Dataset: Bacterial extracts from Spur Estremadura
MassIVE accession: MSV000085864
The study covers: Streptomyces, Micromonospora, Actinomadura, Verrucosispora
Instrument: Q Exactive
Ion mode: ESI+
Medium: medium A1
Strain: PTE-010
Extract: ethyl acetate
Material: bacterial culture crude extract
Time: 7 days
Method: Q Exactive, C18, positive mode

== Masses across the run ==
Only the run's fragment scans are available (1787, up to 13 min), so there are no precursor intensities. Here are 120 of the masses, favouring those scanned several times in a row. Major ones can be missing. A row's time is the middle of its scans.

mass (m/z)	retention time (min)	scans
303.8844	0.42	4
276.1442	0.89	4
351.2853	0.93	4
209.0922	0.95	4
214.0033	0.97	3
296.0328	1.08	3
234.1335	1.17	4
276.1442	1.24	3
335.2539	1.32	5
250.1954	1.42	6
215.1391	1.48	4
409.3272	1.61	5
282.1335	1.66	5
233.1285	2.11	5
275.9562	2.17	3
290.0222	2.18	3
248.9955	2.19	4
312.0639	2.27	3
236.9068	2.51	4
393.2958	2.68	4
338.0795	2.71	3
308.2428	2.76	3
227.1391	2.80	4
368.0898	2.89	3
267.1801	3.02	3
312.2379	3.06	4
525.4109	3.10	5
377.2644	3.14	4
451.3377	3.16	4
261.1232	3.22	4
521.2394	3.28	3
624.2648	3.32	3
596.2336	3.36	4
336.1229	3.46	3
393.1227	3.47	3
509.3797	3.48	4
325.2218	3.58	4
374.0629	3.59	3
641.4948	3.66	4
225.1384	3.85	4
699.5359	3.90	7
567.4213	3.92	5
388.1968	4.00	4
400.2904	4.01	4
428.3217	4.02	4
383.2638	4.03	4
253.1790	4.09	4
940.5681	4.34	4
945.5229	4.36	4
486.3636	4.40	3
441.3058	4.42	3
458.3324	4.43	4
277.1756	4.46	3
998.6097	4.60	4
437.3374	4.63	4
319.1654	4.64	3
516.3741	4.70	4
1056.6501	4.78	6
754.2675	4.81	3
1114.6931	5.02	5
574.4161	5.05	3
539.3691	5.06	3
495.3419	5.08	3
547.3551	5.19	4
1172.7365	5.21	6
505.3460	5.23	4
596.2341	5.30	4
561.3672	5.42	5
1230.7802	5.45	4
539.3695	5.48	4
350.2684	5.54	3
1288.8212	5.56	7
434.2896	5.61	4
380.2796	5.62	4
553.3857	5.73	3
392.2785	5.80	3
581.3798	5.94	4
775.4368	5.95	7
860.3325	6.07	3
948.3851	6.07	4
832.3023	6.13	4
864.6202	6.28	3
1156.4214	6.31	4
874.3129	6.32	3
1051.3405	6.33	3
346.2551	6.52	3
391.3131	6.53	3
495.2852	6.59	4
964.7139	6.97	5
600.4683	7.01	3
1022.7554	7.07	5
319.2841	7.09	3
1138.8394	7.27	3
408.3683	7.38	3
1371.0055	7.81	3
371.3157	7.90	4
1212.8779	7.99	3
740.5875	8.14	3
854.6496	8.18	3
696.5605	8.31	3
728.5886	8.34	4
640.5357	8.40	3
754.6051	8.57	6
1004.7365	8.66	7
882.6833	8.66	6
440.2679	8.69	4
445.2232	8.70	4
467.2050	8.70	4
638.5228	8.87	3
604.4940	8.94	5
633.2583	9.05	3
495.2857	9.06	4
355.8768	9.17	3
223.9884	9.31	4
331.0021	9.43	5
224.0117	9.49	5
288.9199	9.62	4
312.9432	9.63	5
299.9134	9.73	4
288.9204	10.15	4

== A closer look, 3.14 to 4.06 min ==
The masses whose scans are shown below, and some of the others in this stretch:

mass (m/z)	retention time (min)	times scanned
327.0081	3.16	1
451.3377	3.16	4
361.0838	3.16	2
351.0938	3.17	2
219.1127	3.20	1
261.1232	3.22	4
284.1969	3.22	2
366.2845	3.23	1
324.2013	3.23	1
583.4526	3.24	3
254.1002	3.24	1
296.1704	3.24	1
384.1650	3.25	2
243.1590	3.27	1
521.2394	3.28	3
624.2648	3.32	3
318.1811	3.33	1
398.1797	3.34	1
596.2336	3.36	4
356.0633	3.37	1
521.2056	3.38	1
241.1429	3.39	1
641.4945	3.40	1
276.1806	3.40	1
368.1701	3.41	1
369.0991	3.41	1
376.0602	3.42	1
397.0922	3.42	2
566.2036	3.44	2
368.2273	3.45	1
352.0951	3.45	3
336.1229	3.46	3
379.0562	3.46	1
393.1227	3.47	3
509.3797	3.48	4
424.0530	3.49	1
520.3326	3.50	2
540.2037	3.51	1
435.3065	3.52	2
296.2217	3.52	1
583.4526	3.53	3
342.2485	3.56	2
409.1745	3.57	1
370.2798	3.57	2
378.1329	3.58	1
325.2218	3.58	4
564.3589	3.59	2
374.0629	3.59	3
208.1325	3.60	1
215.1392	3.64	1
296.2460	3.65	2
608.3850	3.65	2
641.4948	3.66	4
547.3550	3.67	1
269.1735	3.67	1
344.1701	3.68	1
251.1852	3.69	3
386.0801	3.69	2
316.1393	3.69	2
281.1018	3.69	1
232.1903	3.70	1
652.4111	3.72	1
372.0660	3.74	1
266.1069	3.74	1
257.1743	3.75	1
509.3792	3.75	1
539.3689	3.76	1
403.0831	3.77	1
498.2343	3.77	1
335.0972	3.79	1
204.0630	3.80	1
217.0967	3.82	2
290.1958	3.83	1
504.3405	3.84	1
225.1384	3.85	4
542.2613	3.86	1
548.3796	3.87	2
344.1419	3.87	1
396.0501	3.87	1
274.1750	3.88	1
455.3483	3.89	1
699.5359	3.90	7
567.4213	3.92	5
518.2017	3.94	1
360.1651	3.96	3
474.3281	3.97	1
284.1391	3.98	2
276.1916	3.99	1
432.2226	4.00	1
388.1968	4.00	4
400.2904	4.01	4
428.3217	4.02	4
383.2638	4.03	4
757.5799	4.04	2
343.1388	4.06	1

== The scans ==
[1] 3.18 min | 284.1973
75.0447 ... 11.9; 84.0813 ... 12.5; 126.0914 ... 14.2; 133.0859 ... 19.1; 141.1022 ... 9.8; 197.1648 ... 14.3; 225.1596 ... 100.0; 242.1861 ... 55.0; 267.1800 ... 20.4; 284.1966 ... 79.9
The ion is C14H26N3O3+.
Possible structures for C14H25N3O3 [M+H]+ (probability): CC(=O)NCCCCC1NC(=O)C(CC(C)C)NC1=O (in silico) 0.13; not listed 0.87
Peak assignments: 75.0447: C3H7O2+; 84.0813: C5H10N+; 126.0914: C7H12NO+; 141.1022: C7H13N2O+; 197.1648: C11H21N2O+ loss of C3H5NO2; 225.1596: C12H21N2O2+ loss of C2H5NO; 242.1861: C12H24N3O2+ loss of C2H2O; 284.1966: precursor

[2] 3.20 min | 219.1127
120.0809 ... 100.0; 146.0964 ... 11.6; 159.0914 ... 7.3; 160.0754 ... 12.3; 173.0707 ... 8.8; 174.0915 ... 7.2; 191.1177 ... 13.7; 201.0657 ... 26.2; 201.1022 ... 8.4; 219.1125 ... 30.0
Ion C12H15N2O2+, likely [M+H]+ of C12H14N2O2; structure open. Likely class: Carboxylic acids and derivatives.
Possible structures for C12H14N2O2 [M+H]+ (probability): Cyclo(L-Phe-Ala), CC1NC(=O)C(Cc2ccccc2)NC1=O 0.31; not listed 0.69
Peak assignments: 120.0809: C8H10N+ loss of C4H5NO2; 146.0964: C10H12N+ loss of C2H3NO2; 159.0914: C10H11N2+ loss of C2H4O2; 160.0754: C10H10NO+ loss of C2H5NO; 173.0707: C10H9N2O+ loss of C2H6O; 174.0915: C11H12NO+ loss of CH3NO; 191.1177: C11H15N2O+ loss of CO; 201.1022: C12H13N2O+ loss of H2O; 219.1125: precursor

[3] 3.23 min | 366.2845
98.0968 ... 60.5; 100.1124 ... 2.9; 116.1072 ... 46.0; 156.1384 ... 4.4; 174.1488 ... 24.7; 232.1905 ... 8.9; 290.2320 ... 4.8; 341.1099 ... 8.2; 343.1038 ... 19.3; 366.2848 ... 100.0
Ion C18H40NO6+, likely [M+H]+ of C18H39NO6; structure open. Likely class: Organooxygen compounds.
Possible structures for C18H39NO6 [M+H]+ (probability): CC(O)COC(C)CN(CC(C)OCC(C)O)CC(C)OCC(C)O (in silico) 0.16; CC(CO)OC(C)CN(CC(C)OC(C)CO)CC(C)OC(C)CO 0.13; not listed 0.71
Peak assignments: 98.0968: C6H12N+; 100.1124: C6H14N+; 116.1072: C6H14NO+; 156.1384: C9H18NO+; 174.1488: C9H20NO2+; 232.1905: C12H26NO3+; 290.2320: C15H32NO4+ loss of C3H8O2; 366.2848: precursor

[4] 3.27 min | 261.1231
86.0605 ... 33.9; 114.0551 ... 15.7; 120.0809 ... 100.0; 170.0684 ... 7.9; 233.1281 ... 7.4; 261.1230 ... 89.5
Tentative: cyclo(Phe-4-Hyp) (C14H16N2O3, [M+H]+), O=C1NC(Cc2ccccc2)C(=O)N2CC(O)CC12, or a close isomer. Could also be cyclo(-L-Phe-D-6-Hyp) (O=C1C(Cc2ccccc2)NC(=O)C2(O)CCCN12). (Organic acids and derivatives / Carboxylic acids and derivatives).
Peak assignments: 114.0551: C5H8NO2+; 120.0809: C8H10N+; 233.1281: C13H17N2O2+ loss of CO; 261.1230: precursor

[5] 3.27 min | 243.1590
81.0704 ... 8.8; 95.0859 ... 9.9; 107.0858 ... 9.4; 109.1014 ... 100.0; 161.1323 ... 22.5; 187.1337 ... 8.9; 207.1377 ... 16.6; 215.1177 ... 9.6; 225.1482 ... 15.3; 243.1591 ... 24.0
Ion C13H23O4+, likely [M+H]+ of C13H22O4; structure open.
Peak assignments: 81.0704: C6H9+; 95.0859: C7H11+; 107.0858: C8H11+; 109.1014: C8H13+; 161.1323: C12H17+; 187.1337: C10H19O3+ loss of C3H4O; 207.1377: C13H19O2+ loss of 2 H2O; 225.1482: C13H21O3+ loss of H2O; 243.1591: precursor

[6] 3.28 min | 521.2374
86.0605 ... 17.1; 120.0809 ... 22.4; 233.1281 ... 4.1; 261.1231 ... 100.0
Comes out with scan 4, and together they fit one molecule, C14H16N2O3, as [M+H]+ there and [2M+H]+ here. The ion is then C28H33N4O6+.
Peak assignments: 86.0605: C4H8NO+; 120.0809: C8H10N+; 233.1281: C13H17N2O2+; 261.1231: C14H17N2O3+

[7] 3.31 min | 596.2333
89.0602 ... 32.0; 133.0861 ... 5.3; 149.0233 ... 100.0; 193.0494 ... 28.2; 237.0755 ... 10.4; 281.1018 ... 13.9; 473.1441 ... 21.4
Ion C28H38NO13+, likely [M+NH4]+ of C28H34O13; structure open.
Possible structures for C28H34O13 [M+NH4]+ (probability): O=C(OCCOCCO)c1ccccc1C(=O)OCCOCCOC(=O)c1ccccc1C(=O)OCCOCCO 0.16; not listed 0.84
Peak assignments: 89.0602: C4H9O2+; 133.0861: C6H13O3+; 149.0233: C8H5O3+; 193.0494: C10H9O4+; 237.0755: C12H13O5+; 281.1018: C14H17O6+

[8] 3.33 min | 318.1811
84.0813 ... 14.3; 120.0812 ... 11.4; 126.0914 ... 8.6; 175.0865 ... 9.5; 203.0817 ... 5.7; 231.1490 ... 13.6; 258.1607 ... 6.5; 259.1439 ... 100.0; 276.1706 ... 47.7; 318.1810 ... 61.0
Ion C17H24N3O3+, likely [M+H]+ of C17H23N3O3; structure open. Likely class: Carboxylic acids and derivatives.
Possible structures for C17H23N3O3 [M+H]+ (probability): CC(=O)NCCCCC1NC(=O)C(Cc2ccccc2)NC1=O (in silico) 0.17; not listed 0.83
Peak assignments: 84.0813: C5H10N+; 120.0812: C8H10N+; 126.0914: C7H12NO+; 175.0865: C10H11N2O+; 203.0817: C11H11N2O2+; 231.1490: C14H19N2O+ loss of C3H5NO2; 258.1607: C15H20N3O+ loss of C2H4O2; 259.1439: C15H19N2O2+ loss of C2H5NO; 276.1706: C15H22N3O2+ loss of C2H2O; 318.1810: precursor

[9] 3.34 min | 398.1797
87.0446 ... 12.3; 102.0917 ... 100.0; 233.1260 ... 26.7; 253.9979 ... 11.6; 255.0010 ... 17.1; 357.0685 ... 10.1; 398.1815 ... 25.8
Small ions: 87.0446 C4H7O2+. Candidate ion formulas, none certain: C19H28NO8+, score 0.13. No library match.

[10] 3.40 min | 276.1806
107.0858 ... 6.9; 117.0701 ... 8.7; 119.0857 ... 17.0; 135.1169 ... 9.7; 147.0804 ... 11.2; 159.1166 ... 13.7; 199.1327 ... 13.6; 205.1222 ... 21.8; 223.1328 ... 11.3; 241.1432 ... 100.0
Ion C13H26NO5+, likely [M+NH4]+ of C13H22O5; structure open.
Possible structures for C13H22O5 [M+NH4]+ (probability): O=C(O)CCCCCCCCC(=O)CCC(=O)O (in silico) 0.08; 6-oxotridecanedioic acid, O=C(O)CCCCCCC(=O)CCCCC(=O)O 0.08; 2-oxotridecanedioic acid, O=C(O)CCCCCCCCCCC(=O)C(=O)O 0.05; not listed 0.79
Peak assignments: 107.0858: C8H11+; 117.0701: C9H9+; 119.0857: C9H11+; 135.1169: C10H15+; 147.0804: C10H11O+; 159.1166: C12H15+; 199.1327: C11H19O3+ loss of C2H7NO2; 205.1222: C13H17O2+; 223.1328: C13H19O3+ loss of 2 H2O + NH3; 241.1432: C13H21O4+ loss of H2O + NH3

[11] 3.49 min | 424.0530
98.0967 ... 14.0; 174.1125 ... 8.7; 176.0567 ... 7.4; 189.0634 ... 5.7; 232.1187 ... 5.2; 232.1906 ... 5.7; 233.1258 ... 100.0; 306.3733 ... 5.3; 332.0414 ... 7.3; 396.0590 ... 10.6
Losses from the precursor: CO to 396.0590. Small ions: 98.0967 C6H12N+. No confident formula. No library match.

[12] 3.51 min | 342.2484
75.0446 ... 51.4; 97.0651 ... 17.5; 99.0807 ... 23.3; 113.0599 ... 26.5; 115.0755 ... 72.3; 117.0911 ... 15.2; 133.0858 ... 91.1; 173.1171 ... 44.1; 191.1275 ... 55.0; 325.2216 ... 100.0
Ion C15H36NO7+, likely [M+NH4]+ of C15H32O7; structure open.
Possible structures for C15H32O7 [M+NH4]+ (probability): CC(O)COCC(COCC(C)OCC(C)O)OCC(C)O 0.12; not listed 0.88
Peak assignments: 75.0446: C3H7O2+; 97.0651: C6H9O+; 99.0807: C6H11O+; 113.0599: C6H9O2+; 115.0755: C6H11O2+; 117.0911: C6H13O2+; 133.0858: C6H13O3+; 173.1171: C9H17O3+; 325.2216: C15H33O7+ loss of NH3

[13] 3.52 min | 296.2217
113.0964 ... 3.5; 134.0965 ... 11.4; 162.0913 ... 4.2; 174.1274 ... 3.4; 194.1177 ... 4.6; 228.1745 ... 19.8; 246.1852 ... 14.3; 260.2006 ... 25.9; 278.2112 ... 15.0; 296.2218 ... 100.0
Ion C17H30NO3+, likely [M+H]+ of C17H29NO3; structure open.
Peak assignments: 113.0964: C7H13O+; 134.0965: C9H12N+; 162.0913: C10H12NO+; 194.1177: C11H16NO2+; 228.1745: C16H22N+; 246.1852: C16H24NO+; 260.2006: C17H26NO+ loss of 2 H2O; 278.2112: C17H28NO2+ loss of H2O; 296.2218: precursor

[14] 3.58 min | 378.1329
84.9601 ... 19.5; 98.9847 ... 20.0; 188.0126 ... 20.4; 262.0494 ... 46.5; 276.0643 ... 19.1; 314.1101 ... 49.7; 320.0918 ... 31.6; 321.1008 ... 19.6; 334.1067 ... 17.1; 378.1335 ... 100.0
Candidate ion formulas, none certain: C14H24N3O7S+, score 0.10. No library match.

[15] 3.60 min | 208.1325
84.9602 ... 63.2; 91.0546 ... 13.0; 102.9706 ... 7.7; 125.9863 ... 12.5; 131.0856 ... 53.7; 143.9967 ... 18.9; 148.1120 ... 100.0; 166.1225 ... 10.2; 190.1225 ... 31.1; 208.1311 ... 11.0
The ion is C12H18NO2+.
Peak assignments: 91.0546: C7H7+; 131.0856: C10H11+ loss of C2H7NO2; 148.1120: C10H14N+ loss of C2H4O2; 166.1225: C10H16NO+ loss of C2H2O; 190.1225: C12H16NO+ loss of H2O; 208.1311: precursor

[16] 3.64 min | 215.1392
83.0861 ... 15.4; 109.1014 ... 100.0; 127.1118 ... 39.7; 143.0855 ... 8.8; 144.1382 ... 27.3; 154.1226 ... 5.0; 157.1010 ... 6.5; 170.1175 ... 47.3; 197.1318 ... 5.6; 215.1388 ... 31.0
Ion C10H19N2O3+, likely [M+H]+ of C10H18N2O3; structure open.
Peak assignments: 83.0861: C6H11+; 109.1014: C8H13+; 127.1118: C8H15O+ loss of C2H4N2O2; 144.1382: C8H18NO+ loss of C2HNO2; 154.1226: C9H16NO+ loss of CH3NO2; 170.1175: C9H16NO2+ loss of CH3NO; 215.1388: precursor

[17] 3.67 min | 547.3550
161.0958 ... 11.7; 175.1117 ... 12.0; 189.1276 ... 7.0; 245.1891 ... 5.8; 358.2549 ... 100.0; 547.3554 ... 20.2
Candidate ion formulas, none certain: C34H47N2O4+, score 0.08. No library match.

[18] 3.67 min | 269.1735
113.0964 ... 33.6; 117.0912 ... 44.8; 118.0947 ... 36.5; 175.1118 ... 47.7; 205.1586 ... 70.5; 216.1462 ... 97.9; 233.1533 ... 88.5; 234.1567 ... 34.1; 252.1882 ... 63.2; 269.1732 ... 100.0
Ion formula probably C15H25O4+. This spectrum alone may not be enough to confirm it.
Peak assignments: 113.0964: C7H13O+; 117.0912: C6H13O2+; 175.1118: C12H15O+; 205.1586: C14H21O+ loss of CH2O2 + H2O; 233.1533: C15H21O2+ loss of 2 H2O; 269.1732: precursor

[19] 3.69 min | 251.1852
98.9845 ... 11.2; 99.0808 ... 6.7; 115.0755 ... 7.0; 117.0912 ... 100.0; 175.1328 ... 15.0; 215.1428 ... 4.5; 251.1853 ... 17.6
Ion C12H27O5+, likely [M+H]+ of C12H26O5; structure open. Likely class: Organooxygen compounds.
Possible structures for C12H26O5 [M+H]+ (probability): CC(O)COCC(C)OC(C)COCC(C)O 0.29; Tetrapropylene glycol, CC(O)COC(C)COC(C)COC(C)CO 0.18; CC(O)COC(C)COCC(C)OCC(C)O 0.17; 1-[2-[2-(2-hydroxypropoxy)propoxy]propoxy]propan-2-ol, CC(O)COCC(C)OCC(C)OCC(C)O 0.09; 3-[3-[3-(3-hydroxypropoxy)propoxy]propoxy]propan-1-ol, OCCCOCCCOCCCOCCCO 0.09; not listed 0.18
Peak assignments: 99.0808: C6H11O+; 115.0755: C6H11O2+; 117.0912: C6H13O2+; 175.1328: C9H19O3+ loss of C3H8O2; 251.1853: precursor

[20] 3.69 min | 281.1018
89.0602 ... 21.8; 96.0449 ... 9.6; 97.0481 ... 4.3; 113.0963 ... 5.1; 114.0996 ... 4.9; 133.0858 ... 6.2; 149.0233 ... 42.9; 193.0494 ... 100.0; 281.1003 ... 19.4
The ion is C14H17O6+.
Peak assignments: 89.0602: C4H9O2+; 113.0963: C7H13O+; 133.0858: C6H13O3+; 149.0233: C8H5O3+; 193.0494: C10H9O4+ loss of C4H8O2; 281.1003: precursor

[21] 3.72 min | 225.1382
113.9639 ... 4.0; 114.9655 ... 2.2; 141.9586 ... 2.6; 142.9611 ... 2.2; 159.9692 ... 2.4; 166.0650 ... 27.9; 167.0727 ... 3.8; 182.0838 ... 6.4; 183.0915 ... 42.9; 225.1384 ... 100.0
Ion C15H17N2+, likely [M+H]+ of C15H16N2; structure open.
Peak assignments: 166.0650: C12H8N+ loss of C3H9N; 182.0838: C12H10N2+•; 183.0915: C12H11N2+ loss of C3H6; 225.1384: precursor

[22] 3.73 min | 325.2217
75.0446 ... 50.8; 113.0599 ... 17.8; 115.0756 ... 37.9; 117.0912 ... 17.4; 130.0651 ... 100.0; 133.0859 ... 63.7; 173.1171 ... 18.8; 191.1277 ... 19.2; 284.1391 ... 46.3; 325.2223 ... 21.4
This mass peaks at the same time as that of scan 12, and together they fit one molecule, C15H32O7, as [M+NH4]+ there and [M+H]+ here. So this ion is probably C15H33O7+.
Peak assignments: 75.0446: C3H7O2+; 113.0599: C6H9O2+; 115.0756: C6H11O2+; 117.0912: C6H13O2+; 133.0859: C6H13O3+; 173.1171: C9H17O3+; 191.1277: C9H19O4+; 325.2223: precursor

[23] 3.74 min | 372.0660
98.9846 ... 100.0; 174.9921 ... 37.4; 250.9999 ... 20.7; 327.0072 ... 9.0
Candidate ion formulas, none certain: C9H20NNaO11P+, score 0.22. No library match.

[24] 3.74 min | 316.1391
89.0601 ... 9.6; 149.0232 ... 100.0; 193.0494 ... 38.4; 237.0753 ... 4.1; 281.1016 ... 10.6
Ion C14H22NO7+, likely [M+NH4]+ of C14H18O7; structure open. Likely class: Benzene and substituted derivatives.
Possible structures for C14H18O7 [M+NH4]+ (probability): 4-[2-[2-(2-hydroxyethoxy)ethoxy]ethoxycarbonyl]benzoic acid, O=C(O)c1ccc(C(=O)OCCOCCOCCO)cc1 0.08; 2-[2-[2-(2-hydroxyethoxy)ethoxy]ethoxycarbonyl]benzoic acid, O=C(O)c1ccccc1C(=O)OCCOCCOCCO 0.07; O=C(OCCO)c1ccccc1C(=O)OCCOCCO (in silico) 0.04; not listed 0.81
Peak assignments: 89.0601: C4H9O2+; 149.0232: C8H5O3+; 237.0753: C12H13O5+; 281.1016: C14H17O6+ loss of H2O + NH3

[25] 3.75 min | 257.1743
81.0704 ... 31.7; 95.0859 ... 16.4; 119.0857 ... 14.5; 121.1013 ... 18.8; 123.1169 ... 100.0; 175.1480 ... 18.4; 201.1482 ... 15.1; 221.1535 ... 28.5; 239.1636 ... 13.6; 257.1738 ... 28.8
Ion C14H25O4+, likely [M+H]+ of C14H24O4; structure open.
Peak assignments: 81.0704: C6H9+; 95.0859: C7H11+; 119.0857: C9H11+; 121.1013: C9H13+; 123.1169: C9H15+; 175.1480: C13H19+; 201.1482: C11H21O3+ loss of C3H4O; 221.1535: C14H21O2+ loss of 2 H2O; 239.1636: C14H23O3+ loss of H2O; 257.1738: precursor

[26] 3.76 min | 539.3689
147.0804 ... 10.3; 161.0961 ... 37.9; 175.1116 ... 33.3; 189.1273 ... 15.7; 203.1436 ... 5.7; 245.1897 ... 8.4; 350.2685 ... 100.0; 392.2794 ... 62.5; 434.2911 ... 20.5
Candidate ion formulas, none certain: C29H51N2O7+, score 0.26. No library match.

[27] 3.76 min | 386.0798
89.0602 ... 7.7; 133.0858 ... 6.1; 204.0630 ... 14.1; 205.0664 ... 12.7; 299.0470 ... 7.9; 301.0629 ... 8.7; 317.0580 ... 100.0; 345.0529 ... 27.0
Candidate ion formulas, none certain: C18H16N3O5S+, score 0.83; C19H17NO6P+, score 0.08. The first would be C18H15N3O5S as [M+H]+. If C18H16N3O5S+: peaks explained: 345.0529 C16H13N2O5S+, 205.0664 C15H9O+, 204.0630 C6H10N3O5+. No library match.

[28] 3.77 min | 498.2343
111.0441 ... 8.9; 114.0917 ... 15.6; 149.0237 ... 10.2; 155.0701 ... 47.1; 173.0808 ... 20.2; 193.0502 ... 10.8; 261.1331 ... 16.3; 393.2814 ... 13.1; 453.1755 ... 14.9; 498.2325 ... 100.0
Losses from the precursor: C2H7N to 453.1755. Candidate ion formulas, none certain: C24H36NO10+, score 0.23; C25H40NO5S2+, score 0.17. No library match.

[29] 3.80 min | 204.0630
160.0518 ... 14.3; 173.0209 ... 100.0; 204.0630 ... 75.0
Ion formula probably C9H11NNaO3+.
Peak assignments: 173.0209: C8H6NaO3+ loss of CH5N; 204.0630: precursor

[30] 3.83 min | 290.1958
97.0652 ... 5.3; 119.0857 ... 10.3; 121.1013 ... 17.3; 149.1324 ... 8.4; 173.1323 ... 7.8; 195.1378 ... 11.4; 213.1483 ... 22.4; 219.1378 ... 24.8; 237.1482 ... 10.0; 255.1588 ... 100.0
The ion is C14H28NO5+.
Peak assignments: 97.0652: C6H9O+; 119.0857: C9H11+; 121.1013: C9H13+; 149.1324: C11H17+; 173.1323: C13H17+; 195.1378: C12H19O2+; 213.1483: C12H21O3+ loss of C2H7NO2; 219.1378: C14H19O2+; 237.1482: C14H21O3+ loss of 2 H2O + NH3; 255.1588: C14H23O4+ loss of H2O + NH3

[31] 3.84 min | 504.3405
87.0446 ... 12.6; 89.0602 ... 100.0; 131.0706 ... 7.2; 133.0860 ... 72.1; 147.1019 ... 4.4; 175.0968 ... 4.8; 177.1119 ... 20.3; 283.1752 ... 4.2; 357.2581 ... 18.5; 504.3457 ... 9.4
Tentatively CCOCCOCCOCCOCCOCCOCCOCCOCCOCCOCCO (C22H46O11, [M+NH4]+). Likely class: Organooxygen compounds.
Possible structures for C22H46O11 [M+NH4]+ (probability): CCOCCOCCOCCOCCOCCOCCOCCOCCOCCOCCO 0.62; OCCOCCOCCOCCOCCCCOCCOCCOCCOCCOCCO 0.03; not listed 0.35
Peak assignments: 87.0446: C4H7O2+; 89.0602: C4H9O2+; 131.0706: C6H11O3+; 133.0860: C6H13O3+; 147.1019: C7H15O3+; 175.0968: C8H15O4+; 177.1119: C8H17O4+; 283.1752: C12H27O7+

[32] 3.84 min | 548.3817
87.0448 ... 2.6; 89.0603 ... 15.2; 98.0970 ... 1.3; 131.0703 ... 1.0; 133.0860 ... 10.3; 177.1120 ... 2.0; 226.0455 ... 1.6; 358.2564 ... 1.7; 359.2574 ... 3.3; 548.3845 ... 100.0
Small ions: 98.0970 C6H12N+, 89.0603 C4H9O2+, 87.0448 C4H7O2+. No confident formula. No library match.

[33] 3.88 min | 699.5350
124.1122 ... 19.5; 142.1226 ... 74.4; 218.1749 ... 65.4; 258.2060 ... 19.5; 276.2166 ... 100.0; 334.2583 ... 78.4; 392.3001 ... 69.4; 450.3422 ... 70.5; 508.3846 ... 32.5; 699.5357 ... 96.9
Small ions: 124.1122 C8H14N+. No confident formula. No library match.

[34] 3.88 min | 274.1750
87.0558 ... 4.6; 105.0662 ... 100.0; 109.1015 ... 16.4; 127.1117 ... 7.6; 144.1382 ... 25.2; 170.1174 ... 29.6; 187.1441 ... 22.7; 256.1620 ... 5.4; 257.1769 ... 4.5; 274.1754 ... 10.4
Candidate ion formulas, none certain: C12H24N3O4+, score 0.65. The first would be C12H23N3O4 as [M+H]+. If C12H24N3O4+: assigned ions: 187.1441 C9H19N2O2+, 170.1174 C9H16NO2+, 144.1382 C8H18NO+, 127.1117 C8H15O+, 109.1015 C8H13+, 105.0662 C3H9N2O2+, 87.0558 C3H7N2O+. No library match.

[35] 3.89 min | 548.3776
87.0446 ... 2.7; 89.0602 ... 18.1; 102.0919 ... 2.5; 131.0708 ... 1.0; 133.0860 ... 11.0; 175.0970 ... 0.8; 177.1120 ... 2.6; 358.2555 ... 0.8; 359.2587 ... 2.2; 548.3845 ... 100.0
Small ions: 131.0708 C6H11O3+, 102.0919 C5H12NO+, 89.0602 C4H9O2+, 87.0446 C4H7O2+. No confident formula. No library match.

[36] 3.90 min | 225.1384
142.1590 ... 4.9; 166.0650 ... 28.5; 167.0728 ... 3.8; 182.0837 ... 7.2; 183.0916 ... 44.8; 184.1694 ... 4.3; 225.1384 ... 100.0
The ion is C15H17N2+.
Peak assignments: 166.0650: C12H8N+ loss of C3H9N; 182.0837: C12H10N2+•; 183.0916: C12H11N2+ loss of C3H6; 225.1384: precursor

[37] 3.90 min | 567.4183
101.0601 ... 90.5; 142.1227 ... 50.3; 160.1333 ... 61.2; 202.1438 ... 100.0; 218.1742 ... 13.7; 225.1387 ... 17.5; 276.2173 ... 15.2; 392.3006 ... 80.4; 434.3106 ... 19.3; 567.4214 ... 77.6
No confident formula. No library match.

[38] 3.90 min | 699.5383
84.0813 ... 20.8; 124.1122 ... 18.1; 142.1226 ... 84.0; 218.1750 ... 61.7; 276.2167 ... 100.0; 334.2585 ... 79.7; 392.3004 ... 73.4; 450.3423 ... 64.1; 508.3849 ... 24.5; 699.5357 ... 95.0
Small ions: 124.1122 C8H14N+, 84.0813 C5H10N+. No confident formula. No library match.

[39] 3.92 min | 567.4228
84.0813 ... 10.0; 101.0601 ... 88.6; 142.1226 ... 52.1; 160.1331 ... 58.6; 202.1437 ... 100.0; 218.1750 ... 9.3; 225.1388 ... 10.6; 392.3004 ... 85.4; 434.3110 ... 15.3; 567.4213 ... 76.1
Small ions: 84.0813 C5H10N+. No confident formula. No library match.

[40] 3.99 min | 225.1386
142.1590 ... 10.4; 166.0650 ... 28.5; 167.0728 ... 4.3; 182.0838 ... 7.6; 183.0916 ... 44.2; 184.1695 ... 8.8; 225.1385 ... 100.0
Ion C15H17N2+, likely [M+H]+ of C15H16N2; structure open.
Peak assignments: 166.0650: C12H8N+ loss of C3H9N; 182.0838: C12H10N2+•; 183.0916: C12H11N2+ loss of C3H6; 225.1385: precursor

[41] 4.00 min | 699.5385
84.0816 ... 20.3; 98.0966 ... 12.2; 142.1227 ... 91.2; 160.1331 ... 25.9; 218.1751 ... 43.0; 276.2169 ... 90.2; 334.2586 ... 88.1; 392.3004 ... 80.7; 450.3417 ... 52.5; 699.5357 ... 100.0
Small ions: 98.0966 C6H12N+, 84.0816 C5H10N+. No confident formula. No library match.

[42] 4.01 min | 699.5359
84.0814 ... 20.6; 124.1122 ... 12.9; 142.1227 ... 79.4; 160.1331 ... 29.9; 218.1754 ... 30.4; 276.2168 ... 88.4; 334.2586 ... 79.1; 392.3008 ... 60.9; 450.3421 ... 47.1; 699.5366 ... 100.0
Small ions: 124.1122 C8H14N+, 84.0814 C5H10N+. No confident formula. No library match.

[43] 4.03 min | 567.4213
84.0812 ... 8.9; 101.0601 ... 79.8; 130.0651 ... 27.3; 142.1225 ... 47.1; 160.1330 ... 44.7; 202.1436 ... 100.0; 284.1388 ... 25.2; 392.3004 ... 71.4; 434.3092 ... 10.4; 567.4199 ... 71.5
Small ions: 130.0651 C9H8N+, 84.0812 C5H10N+. No confident formula. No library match.

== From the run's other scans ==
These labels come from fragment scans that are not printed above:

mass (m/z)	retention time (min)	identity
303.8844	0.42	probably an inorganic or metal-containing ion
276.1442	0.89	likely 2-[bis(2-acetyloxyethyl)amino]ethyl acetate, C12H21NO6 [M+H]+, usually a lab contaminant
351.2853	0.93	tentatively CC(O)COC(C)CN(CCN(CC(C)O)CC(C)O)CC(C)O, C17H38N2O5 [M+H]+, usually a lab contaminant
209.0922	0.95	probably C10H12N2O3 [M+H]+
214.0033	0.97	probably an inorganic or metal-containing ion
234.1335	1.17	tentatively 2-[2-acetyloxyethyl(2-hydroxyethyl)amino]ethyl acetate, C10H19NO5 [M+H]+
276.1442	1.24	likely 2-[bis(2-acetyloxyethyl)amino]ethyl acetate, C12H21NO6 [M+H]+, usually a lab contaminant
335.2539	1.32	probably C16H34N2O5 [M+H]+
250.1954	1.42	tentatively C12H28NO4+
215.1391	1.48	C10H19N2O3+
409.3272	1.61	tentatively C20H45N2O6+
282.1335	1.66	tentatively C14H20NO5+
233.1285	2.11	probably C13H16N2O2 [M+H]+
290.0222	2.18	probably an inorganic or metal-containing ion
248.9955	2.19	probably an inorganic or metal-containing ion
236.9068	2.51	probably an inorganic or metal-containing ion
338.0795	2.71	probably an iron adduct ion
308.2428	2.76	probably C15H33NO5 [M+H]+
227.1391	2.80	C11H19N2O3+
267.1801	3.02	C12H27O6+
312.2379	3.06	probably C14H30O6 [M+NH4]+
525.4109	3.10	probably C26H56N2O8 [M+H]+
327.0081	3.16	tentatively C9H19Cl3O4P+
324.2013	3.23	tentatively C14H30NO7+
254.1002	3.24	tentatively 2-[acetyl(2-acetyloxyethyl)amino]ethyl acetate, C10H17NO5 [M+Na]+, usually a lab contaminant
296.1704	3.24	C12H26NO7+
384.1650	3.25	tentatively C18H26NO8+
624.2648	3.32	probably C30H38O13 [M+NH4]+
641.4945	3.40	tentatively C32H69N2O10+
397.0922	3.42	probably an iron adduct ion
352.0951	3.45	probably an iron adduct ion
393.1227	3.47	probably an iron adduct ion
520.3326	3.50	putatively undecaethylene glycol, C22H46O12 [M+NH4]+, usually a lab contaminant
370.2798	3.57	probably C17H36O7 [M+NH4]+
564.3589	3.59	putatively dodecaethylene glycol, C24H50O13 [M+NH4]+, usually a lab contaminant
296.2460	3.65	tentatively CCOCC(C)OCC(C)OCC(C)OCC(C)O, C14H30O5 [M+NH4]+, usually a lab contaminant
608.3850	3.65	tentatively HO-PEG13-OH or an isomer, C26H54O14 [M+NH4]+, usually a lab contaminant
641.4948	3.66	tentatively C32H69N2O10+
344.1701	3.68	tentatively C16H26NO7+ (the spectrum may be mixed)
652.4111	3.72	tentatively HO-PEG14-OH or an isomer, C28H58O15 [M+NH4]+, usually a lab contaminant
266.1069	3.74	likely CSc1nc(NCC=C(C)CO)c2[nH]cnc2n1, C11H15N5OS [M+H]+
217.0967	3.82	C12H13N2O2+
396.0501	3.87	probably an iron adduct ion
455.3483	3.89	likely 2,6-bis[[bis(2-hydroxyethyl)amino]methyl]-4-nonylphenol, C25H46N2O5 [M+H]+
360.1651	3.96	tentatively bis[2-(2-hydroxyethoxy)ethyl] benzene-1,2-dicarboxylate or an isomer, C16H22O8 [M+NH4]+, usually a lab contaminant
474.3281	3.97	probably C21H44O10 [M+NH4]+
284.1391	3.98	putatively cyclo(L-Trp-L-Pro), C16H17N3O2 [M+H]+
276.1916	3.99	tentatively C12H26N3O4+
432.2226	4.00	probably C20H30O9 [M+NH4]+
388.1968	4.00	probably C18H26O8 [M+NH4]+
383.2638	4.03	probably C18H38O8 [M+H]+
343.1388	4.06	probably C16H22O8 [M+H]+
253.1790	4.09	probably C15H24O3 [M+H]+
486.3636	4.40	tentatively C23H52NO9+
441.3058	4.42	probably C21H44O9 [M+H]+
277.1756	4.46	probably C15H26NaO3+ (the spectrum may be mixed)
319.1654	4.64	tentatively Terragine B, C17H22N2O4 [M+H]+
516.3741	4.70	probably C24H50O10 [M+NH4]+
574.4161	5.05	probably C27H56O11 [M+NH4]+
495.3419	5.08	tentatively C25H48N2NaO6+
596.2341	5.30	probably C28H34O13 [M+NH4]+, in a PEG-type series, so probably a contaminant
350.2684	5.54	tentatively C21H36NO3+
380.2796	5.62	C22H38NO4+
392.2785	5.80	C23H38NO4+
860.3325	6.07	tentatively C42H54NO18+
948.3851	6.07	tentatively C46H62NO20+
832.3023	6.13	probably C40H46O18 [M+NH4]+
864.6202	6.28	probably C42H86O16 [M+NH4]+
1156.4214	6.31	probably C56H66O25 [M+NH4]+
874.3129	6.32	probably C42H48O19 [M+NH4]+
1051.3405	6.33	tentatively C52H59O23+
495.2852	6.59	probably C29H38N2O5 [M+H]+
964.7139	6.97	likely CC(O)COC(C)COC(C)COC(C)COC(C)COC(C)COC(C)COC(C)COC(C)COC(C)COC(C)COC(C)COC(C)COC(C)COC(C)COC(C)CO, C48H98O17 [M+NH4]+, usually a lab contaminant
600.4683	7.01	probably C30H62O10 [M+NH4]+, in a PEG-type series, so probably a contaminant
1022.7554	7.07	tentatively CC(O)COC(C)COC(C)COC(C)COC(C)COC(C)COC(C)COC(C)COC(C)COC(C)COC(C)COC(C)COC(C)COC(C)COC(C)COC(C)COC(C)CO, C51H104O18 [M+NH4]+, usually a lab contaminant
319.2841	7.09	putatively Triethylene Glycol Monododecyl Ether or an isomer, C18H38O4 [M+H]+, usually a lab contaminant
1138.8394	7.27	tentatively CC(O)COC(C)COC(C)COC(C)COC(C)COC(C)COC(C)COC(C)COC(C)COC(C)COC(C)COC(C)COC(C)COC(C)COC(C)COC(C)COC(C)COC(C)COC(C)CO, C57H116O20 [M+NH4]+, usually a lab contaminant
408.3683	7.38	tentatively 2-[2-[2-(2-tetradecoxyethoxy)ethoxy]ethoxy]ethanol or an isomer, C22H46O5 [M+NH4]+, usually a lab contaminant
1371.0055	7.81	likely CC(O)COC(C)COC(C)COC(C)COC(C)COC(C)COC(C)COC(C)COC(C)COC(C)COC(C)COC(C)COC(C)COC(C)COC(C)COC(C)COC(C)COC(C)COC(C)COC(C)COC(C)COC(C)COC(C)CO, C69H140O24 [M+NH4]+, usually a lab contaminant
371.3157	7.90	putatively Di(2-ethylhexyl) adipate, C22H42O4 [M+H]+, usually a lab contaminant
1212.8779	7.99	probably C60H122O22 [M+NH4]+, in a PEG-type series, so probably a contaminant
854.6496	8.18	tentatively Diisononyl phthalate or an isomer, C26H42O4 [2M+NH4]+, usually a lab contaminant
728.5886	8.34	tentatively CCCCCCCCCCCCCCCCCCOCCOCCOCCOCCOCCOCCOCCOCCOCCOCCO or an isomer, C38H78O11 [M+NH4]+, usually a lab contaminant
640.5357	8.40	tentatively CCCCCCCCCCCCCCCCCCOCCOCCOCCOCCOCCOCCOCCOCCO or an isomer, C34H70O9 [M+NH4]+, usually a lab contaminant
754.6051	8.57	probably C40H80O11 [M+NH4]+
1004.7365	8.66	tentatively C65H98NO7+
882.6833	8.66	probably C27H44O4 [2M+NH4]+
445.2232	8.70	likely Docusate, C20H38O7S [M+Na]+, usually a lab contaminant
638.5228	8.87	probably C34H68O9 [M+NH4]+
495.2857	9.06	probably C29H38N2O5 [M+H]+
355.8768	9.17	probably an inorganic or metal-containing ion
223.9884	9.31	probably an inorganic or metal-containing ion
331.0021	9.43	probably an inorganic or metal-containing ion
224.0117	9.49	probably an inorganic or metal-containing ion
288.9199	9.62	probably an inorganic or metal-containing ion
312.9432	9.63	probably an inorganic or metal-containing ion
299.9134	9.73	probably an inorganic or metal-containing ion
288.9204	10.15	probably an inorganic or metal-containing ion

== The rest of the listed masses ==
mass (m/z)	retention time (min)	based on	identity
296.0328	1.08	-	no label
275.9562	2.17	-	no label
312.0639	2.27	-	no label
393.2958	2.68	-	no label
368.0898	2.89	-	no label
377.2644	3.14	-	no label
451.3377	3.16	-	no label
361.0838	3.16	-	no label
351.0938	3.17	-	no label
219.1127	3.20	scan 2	probably C12H14N2O2 [M+H]+
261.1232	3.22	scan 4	tentatively cyclo(Phe-4-Hyp) or an isomer, C14H16N2O3 [M+H]+
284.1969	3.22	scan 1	C14H26N3O3+
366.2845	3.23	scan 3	probably C18H39NO6 [M+H]+
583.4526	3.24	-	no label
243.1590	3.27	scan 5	probably C13H22O4 [M+H]+
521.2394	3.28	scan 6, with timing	probably [2M+H]+ of the molecule that gives 261.1232 (tentatively cyclo(Phe-4-Hyp) or an isomer)
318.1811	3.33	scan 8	probably C17H23N3O3 [M+H]+
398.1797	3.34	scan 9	no label
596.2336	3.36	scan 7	probably C28H34O13 [M+NH4]+
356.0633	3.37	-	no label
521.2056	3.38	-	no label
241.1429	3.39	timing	probably [M+H-H2O]+ of the molecule that gives 276.1806 (C13H22O5)
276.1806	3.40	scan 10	probably C13H22O5 [M+NH4]+
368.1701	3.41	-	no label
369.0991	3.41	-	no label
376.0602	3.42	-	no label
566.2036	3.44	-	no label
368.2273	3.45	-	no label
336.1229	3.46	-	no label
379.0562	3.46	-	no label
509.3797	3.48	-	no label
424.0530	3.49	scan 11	no label
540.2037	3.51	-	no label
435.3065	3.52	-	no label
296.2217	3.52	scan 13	probably C17H29NO3 [M+H]+
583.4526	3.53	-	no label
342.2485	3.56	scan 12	probably C15H32O7 [M+NH4]+
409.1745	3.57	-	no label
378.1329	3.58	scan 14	no label
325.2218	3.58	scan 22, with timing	probably [M+H]+ of the molecule that gives 342.2485 (C15H32O7)
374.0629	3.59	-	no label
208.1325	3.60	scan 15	C12H18NO2+
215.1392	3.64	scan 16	probably C10H18N2O3 [M+H]+
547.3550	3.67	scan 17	no label
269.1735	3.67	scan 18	tentatively C15H25O4+
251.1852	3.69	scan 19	probably C12H26O5 [M+H]+
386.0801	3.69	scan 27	no label
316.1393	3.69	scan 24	probably C14H18O7 [M+NH4]+
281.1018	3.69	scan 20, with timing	probably [M+H-H2O]+ of the molecule that gives 316.1393 (C14H18O7)
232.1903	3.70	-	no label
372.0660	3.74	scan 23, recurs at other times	no label (perhaps background, or a peak's tail)
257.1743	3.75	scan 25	probably C14H24O4 [M+H]+
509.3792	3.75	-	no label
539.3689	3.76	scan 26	no label
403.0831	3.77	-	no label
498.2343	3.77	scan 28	no label
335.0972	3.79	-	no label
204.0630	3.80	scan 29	tentatively C9H11NNaO3+
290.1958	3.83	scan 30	C14H28NO5+
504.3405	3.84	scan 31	tentatively CCOCCOCCOCCOCCOCCOCCOCCOCCOCCOCCO, C22H46O11 [M+NH4]+, usually a lab contaminant
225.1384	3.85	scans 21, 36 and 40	probably C15H16N2 [M+H]+
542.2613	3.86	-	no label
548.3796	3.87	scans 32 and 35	no label
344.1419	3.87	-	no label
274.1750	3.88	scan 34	no label
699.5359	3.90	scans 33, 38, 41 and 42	no label
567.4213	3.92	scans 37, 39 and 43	no label
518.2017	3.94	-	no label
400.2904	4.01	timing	probably [M+NH4]+ of the molecule that gives 383.2638 (C18H38O8)
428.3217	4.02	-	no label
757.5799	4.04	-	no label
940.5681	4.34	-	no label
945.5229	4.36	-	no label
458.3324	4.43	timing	probably [M+NH4]+ of the molecule that gives 441.3058 (C21H44O9)
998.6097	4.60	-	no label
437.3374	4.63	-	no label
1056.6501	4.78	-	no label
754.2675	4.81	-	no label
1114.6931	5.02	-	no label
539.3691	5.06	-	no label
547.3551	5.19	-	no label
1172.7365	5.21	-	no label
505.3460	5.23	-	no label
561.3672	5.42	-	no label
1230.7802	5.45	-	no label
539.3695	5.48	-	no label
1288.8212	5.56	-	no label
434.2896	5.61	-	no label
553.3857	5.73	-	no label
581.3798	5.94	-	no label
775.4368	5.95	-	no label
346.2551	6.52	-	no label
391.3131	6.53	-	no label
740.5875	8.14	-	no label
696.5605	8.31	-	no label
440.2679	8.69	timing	probably [M+NH4]+ of the molecule that gives 445.2232 (likely Docusate), usually a lab contaminant
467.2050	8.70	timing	probably [M+2Na-H]+ of the molecule that gives 445.2232 (likely Docusate), usually a lab contaminant
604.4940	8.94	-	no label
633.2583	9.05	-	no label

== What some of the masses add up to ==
- At 3.22 min, 2 masses probably come from one molecule, tentatively cyclo(Phe-4-Hyp) or an isomer (C14H16N2O3): 261.1232 [M+H]+ and 521.2394 [2M+H]+.
- At 3.40 min, 2 masses probably come from one molecule, C13H22O5: 276.1806 [M+NH4]+ and 241.1429 [M+H-H2O]+.
- At 3.56 min, 2 masses probably come from one molecule, C15H32O7: 342.2485 [M+NH4]+ and 325.2218 [M+H]+.
- At 3.69 min, 2 masses probably come from one molecule, C14H18O7: 316.1393 [M+NH4]+ and 281.1018 [M+H-H2O]+.
- At 4.03 min, 2 masses probably come from one molecule, C18H38O8: 383.2638 [M+H]+ and 400.2904 [M+NH4]+.
- At 4.42 min, 2 masses probably come from one molecule, C21H44O9: 441.3058 [M+H]+ and 458.3324 [M+NH4]+.
- At 8.70 min, 3 masses probably come from one molecule, likely Docusate (C20H38O7S), usually a lab contaminant: 445.2232 [M+Na]+, 440.2679 [M+NH4]+ and 467.2050 [M+2Na-H]+.